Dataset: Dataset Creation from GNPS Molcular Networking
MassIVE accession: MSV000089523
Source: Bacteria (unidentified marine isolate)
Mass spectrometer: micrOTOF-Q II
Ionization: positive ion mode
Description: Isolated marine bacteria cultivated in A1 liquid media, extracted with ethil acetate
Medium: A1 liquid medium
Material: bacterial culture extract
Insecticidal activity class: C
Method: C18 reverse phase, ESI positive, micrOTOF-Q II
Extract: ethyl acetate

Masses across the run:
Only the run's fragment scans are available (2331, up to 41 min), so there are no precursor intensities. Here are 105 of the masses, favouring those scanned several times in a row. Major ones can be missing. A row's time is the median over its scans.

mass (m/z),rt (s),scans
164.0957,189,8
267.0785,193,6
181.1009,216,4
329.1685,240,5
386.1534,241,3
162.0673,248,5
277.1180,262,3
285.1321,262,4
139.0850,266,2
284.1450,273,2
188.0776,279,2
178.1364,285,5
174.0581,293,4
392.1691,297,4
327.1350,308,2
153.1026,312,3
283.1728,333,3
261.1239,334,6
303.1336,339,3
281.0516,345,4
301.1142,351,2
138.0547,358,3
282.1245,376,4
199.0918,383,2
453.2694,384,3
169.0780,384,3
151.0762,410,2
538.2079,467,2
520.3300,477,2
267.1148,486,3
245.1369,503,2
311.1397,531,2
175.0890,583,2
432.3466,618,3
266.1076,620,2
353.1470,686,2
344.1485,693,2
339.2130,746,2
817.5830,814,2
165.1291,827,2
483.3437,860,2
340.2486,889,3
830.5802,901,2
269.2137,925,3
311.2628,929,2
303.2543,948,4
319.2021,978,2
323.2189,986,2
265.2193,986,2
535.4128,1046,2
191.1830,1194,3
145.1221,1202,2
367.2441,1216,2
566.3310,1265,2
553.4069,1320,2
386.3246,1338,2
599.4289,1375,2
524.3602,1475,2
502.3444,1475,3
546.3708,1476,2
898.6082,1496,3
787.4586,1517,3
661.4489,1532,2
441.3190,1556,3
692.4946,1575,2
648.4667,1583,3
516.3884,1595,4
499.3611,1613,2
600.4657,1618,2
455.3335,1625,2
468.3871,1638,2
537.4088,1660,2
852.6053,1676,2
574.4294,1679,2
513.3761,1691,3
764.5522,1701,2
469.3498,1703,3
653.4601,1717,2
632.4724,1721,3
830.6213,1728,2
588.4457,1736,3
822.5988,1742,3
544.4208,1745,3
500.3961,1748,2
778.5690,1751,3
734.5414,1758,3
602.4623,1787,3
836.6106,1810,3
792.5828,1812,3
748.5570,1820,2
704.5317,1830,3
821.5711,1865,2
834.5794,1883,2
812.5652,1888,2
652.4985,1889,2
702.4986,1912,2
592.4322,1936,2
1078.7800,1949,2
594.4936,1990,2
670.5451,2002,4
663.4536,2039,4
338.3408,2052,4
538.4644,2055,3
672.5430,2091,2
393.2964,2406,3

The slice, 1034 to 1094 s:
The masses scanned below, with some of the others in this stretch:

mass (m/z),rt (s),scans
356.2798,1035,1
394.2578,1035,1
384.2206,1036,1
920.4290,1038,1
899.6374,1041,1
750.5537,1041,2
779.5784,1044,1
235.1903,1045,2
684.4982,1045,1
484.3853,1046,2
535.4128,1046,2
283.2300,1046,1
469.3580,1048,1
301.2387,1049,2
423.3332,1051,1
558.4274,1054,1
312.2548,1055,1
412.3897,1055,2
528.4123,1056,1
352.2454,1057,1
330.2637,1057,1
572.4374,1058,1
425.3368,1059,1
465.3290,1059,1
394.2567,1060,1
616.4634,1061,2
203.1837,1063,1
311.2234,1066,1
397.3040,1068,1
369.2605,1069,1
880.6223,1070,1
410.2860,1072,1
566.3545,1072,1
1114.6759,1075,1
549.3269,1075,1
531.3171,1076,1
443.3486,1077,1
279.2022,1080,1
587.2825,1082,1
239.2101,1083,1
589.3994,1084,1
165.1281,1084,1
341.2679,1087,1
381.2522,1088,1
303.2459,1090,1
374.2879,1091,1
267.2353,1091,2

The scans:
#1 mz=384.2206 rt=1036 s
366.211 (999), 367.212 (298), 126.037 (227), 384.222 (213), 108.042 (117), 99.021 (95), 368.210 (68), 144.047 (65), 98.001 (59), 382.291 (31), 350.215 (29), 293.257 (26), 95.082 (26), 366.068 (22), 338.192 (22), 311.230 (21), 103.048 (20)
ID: Neutral losses: H2O to 366.211. Ranked ion formulas (unconfirmed): C20H34NO4S+ 0.56. The first would be C20H33NO4S as [M+H]+. Under C20H34NO4S+: peaks explained: 366.211 C20H32NO3S+, 144.047 C6H10NOS+, 126.037 C6H8NS+.

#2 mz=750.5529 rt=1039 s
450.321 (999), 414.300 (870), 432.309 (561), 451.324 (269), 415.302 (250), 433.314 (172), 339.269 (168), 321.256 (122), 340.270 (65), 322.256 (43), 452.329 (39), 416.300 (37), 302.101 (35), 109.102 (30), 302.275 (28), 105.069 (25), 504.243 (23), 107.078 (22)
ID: Ranked ion formulas (unconfirmed): C43H76NO9+ 0.41.

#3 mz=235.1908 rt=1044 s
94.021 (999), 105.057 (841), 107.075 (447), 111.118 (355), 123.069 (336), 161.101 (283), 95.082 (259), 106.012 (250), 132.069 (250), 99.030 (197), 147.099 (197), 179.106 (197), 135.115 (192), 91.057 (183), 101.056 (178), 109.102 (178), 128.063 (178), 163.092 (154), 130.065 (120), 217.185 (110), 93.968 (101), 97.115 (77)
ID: Unassigned.

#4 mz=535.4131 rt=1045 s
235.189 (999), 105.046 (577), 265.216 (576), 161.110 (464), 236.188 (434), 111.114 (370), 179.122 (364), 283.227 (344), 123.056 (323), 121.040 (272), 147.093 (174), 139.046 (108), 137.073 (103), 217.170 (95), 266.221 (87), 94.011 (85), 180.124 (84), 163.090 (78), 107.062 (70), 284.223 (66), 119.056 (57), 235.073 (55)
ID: Tentative composition C31H55N2O5+. A better scan would help confirm this. Confidence 0.70.
Assigned peaks:
m/z 94.011 CH4NO4+
m/z 105.046 C6H5N2+
m/z 121.040 C6H5N2O+
m/z 123.056 C6H7N2O+
m/z 217.170 C14H21N2+
m/z 235.189 C12H27O4+
m/z 265.216 C17H29O2+
m/z 283.227 C17H31O3+
m/z 284.223 C16H30NO3+

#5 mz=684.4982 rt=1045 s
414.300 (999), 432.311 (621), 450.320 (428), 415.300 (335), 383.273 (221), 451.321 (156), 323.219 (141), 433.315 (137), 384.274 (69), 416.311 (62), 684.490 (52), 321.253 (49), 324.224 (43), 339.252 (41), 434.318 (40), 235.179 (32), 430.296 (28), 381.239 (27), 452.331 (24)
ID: Ranked ion formulas (unconfirmed): C38H71NO7P+ 0.31.

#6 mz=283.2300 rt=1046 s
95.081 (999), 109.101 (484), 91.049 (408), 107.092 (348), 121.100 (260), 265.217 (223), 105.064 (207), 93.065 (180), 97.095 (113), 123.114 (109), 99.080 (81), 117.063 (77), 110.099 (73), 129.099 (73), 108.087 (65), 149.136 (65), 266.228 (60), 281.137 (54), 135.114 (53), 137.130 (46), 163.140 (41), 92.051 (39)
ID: Tentative composition C17H31O3+. This ion alone may not settle the call. Some main peaks are unassigned, so the spectrum may be mixed.

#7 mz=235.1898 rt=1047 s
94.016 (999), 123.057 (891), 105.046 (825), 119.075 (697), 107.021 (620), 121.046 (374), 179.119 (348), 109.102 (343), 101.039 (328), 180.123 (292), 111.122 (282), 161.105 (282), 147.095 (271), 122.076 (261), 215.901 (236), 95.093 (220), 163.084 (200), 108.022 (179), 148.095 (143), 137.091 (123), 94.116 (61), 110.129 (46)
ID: No annotation.

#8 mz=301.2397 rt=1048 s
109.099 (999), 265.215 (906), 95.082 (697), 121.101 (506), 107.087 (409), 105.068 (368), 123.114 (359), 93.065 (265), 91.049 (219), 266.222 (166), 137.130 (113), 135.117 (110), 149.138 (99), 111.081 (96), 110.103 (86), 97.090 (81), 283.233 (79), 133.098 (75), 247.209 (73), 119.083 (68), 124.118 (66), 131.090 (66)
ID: Ion C17H33O4+, likely [M+H]+ of C17H32O4; structure open. Confidence 0.74.
Assigned peaks:
m/z 105.068 C8H9+
m/z 109.099 C8H13+ loss of C9H20O4
m/z 111.081 C7H11O+ loss of C10H22O3
m/z 121.101 C9H13+
m/z 123.114 C9H15+ loss of C8H18O4
m/z 135.117 C10H15+
m/z 137.130 C10H17+ loss of C7H16O4
m/z 265.215 C17H29O2+ loss of 2 H2O

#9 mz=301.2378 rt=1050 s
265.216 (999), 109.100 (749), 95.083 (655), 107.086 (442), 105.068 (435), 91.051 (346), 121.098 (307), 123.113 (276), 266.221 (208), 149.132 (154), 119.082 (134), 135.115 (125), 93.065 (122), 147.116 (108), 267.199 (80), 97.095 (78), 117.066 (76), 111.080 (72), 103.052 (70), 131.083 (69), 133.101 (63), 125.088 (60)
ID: Ion C17H33O4+, likely [M+H]+ of C17H32O4; structure open. Confidence 0.74.
Assigned peaks:
m/z 105.068 C8H9+
m/z 107.086 C8H11+
m/z 109.100 C8H13+ loss of C9H20O4
m/z 111.080 C7H11O+ loss of C10H22O3
m/z 131.083 C10H11+
m/z 133.101 C10H13+
m/z 135.115 C10H15+
m/z 147.116 C11H15+
m/z 149.132 C11H17+
m/z 265.216 C17H29O2+ loss of 2 H2O

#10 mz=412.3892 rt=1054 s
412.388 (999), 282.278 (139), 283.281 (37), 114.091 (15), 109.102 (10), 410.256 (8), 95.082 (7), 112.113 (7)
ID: Fragments with one fitting formula: 109.102 C8H13+. Ranked ion formulas (unconfirmed): C24H50N3O2+ 0.23.

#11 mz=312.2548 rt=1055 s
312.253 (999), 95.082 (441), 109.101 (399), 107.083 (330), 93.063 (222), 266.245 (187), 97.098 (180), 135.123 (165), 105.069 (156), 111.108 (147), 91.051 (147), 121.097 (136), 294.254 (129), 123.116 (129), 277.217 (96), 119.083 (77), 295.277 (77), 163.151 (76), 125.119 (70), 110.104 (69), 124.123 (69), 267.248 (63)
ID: Tentative composition C18H34NO3+. Some main peaks are unassigned, so the spectrum may be mixed.

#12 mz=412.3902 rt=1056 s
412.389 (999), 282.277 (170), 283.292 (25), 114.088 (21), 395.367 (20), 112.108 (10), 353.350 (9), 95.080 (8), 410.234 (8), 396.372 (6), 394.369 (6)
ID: Ranked ion formulas (unconfirmed): C24H50N3O2+ 0.65. The first would be C24H49N3O2 as [M+H]+. Under C24H50N3O2+: fragment formulas: 353.350 C22H45N2O+, 282.277 C18H36NO+.

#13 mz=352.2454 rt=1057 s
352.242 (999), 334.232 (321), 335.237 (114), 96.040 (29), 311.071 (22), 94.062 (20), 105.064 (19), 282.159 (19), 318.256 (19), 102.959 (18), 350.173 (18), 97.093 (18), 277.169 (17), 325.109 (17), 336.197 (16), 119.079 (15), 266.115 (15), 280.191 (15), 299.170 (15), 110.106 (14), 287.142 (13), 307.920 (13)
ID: Composition C18H35NNaO4+; not identified further. This ion alone may not settle the call. Confidence 0.96.
Assigned peaks:
m/z 94.062 C4H9NNa+
m/z 96.040 C3H7NNaO+
m/z 334.232 C18H33NNaO3+ loss of H2O
m/z 352.242 precursor

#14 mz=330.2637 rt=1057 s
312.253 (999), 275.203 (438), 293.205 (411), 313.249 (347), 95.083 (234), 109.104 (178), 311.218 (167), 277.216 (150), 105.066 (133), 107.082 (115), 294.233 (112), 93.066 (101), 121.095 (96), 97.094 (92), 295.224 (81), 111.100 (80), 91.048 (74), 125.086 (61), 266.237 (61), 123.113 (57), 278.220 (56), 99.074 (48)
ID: Composition C18H36NO4+; not identified further. Some main peaks are unassigned, so the spectrum may be mixed.

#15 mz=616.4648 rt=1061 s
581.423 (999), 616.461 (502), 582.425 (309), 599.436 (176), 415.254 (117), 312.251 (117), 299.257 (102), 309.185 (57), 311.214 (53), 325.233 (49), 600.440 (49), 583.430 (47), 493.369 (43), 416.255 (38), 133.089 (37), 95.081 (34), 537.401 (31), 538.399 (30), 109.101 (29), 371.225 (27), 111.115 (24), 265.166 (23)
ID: Neutral losses: NH3 to 599.436, H2O + NH3 to 581.423. Ranked ion formulas (unconfirmed): C36H62N3O5+ 0.29; C34H67NO6P+ 0.17.

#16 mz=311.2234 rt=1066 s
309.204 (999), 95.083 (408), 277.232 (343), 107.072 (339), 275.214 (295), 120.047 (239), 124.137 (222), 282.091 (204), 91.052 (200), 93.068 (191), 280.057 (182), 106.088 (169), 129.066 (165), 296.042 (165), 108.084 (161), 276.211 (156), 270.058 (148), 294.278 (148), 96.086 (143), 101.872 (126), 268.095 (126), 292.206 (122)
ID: Tentative composition C18H31O4+. A better scan would help confirm this.

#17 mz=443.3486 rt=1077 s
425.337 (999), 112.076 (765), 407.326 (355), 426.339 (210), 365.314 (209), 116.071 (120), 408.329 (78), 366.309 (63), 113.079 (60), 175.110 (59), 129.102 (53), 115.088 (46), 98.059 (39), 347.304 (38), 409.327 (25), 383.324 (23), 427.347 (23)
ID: Ion C24H47N2O5+, likely [M+H]+ of C24H46N2O5; structure open. Confidence 0.95.
Assigned peaks:
m/z 112.076 C6H10NO+
m/z 115.088 C5H11N2O+
m/z 116.071 C5H10NO2+
m/z 129.102 C6H13N2O+
m/z 175.110 C12H15O+
m/z 365.314 C22H41N2O2+ loss of C2H6O3
m/z 407.326 C24H43N2O3+ loss of 2 H2O
m/z 425.337 C24H45N2O4+ loss of H2O

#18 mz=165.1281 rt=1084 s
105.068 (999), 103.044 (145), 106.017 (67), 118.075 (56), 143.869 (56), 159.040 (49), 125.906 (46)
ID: Tentative composition C11H17O+. Confidence 0.70.
Assigned peaks:
m/z 105.068 C8H9+ loss of C3H8O

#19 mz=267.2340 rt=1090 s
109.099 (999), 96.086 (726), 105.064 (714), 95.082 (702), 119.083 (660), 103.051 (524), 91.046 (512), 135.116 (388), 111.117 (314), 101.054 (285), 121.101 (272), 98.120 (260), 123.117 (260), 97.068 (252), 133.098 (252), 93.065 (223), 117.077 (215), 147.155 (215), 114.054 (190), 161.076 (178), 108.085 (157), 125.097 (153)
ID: Fragments with one fitting formula: 123.117 C9H15+, 121.101 C9H13+, 111.117 C8H15+.

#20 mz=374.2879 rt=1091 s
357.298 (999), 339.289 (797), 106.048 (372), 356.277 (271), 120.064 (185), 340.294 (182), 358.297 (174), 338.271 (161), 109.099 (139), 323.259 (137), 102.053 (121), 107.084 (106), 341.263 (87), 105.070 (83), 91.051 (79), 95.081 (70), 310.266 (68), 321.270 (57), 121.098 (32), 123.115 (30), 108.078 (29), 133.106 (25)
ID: Tentative composition C20H40NO5+. This ion alone may not settle the call. Some main peaks are unassigned, so the spectrum may be mixed.

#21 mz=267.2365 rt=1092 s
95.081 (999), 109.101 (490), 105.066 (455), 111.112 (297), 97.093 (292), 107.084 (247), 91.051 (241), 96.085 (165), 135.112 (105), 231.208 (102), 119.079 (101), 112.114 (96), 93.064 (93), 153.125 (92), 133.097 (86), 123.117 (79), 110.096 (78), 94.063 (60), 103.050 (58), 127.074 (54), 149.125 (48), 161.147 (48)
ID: Not annotated.

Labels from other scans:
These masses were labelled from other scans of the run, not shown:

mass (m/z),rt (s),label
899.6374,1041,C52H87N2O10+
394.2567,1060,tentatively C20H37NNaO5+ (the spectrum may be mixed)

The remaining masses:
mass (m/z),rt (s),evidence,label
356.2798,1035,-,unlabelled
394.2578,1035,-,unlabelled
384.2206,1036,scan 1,unlabelled
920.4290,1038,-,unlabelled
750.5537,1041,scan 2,unlabelled
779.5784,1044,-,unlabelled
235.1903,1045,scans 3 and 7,unlabelled
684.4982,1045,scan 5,unlabelled
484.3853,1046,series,"probably a PEG-type polymer or detergent, in a series 44.026 Da apart in neutral mass"
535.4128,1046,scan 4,tentatively C31H55N2O5+
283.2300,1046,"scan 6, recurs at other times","tentatively C17H31O3+ (the spectrum may be mixed) (perhaps background, or a peak's tail)"
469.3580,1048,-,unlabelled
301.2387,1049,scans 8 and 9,probably C17H32O4 [M+H]+
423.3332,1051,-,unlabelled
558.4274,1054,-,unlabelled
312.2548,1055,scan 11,tentatively C18H34NO3+ (the spectrum may be mixed)
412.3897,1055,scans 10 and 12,unlabelled
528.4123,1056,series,"probably a PEG-type polymer or detergent, in a series 44.026 Da apart in neutral mass"
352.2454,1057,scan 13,probably C18H35NNaO4+
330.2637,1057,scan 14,probably C18H36NO4+ (the spectrum may be mixed)
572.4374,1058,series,"probably a PEG-type polymer or detergent, in a series 44.026 Da apart in neutral mass"
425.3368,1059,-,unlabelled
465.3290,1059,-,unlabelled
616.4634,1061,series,"probably a PEG-type polymer or detergent, in a series 44.026 Da apart in neutral mass"
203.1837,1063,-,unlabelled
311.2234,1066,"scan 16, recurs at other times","tentatively C18H31O4+ (perhaps background, or a peak's tail)"
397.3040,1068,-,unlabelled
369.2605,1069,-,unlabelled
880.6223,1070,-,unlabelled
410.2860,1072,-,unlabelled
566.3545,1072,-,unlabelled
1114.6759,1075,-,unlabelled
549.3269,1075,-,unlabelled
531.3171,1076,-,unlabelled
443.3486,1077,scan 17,probably C24H46N2O5 [M+H]+
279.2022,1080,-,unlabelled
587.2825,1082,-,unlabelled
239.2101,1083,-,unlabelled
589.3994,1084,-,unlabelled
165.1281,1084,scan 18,tentatively C11H17O+
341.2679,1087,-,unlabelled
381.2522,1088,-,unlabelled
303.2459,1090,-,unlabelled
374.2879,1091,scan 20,tentatively C20H40NO5+ (the spectrum may be mixed)
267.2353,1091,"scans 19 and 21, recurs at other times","unlabelled (perhaps background, or a peak's tail)"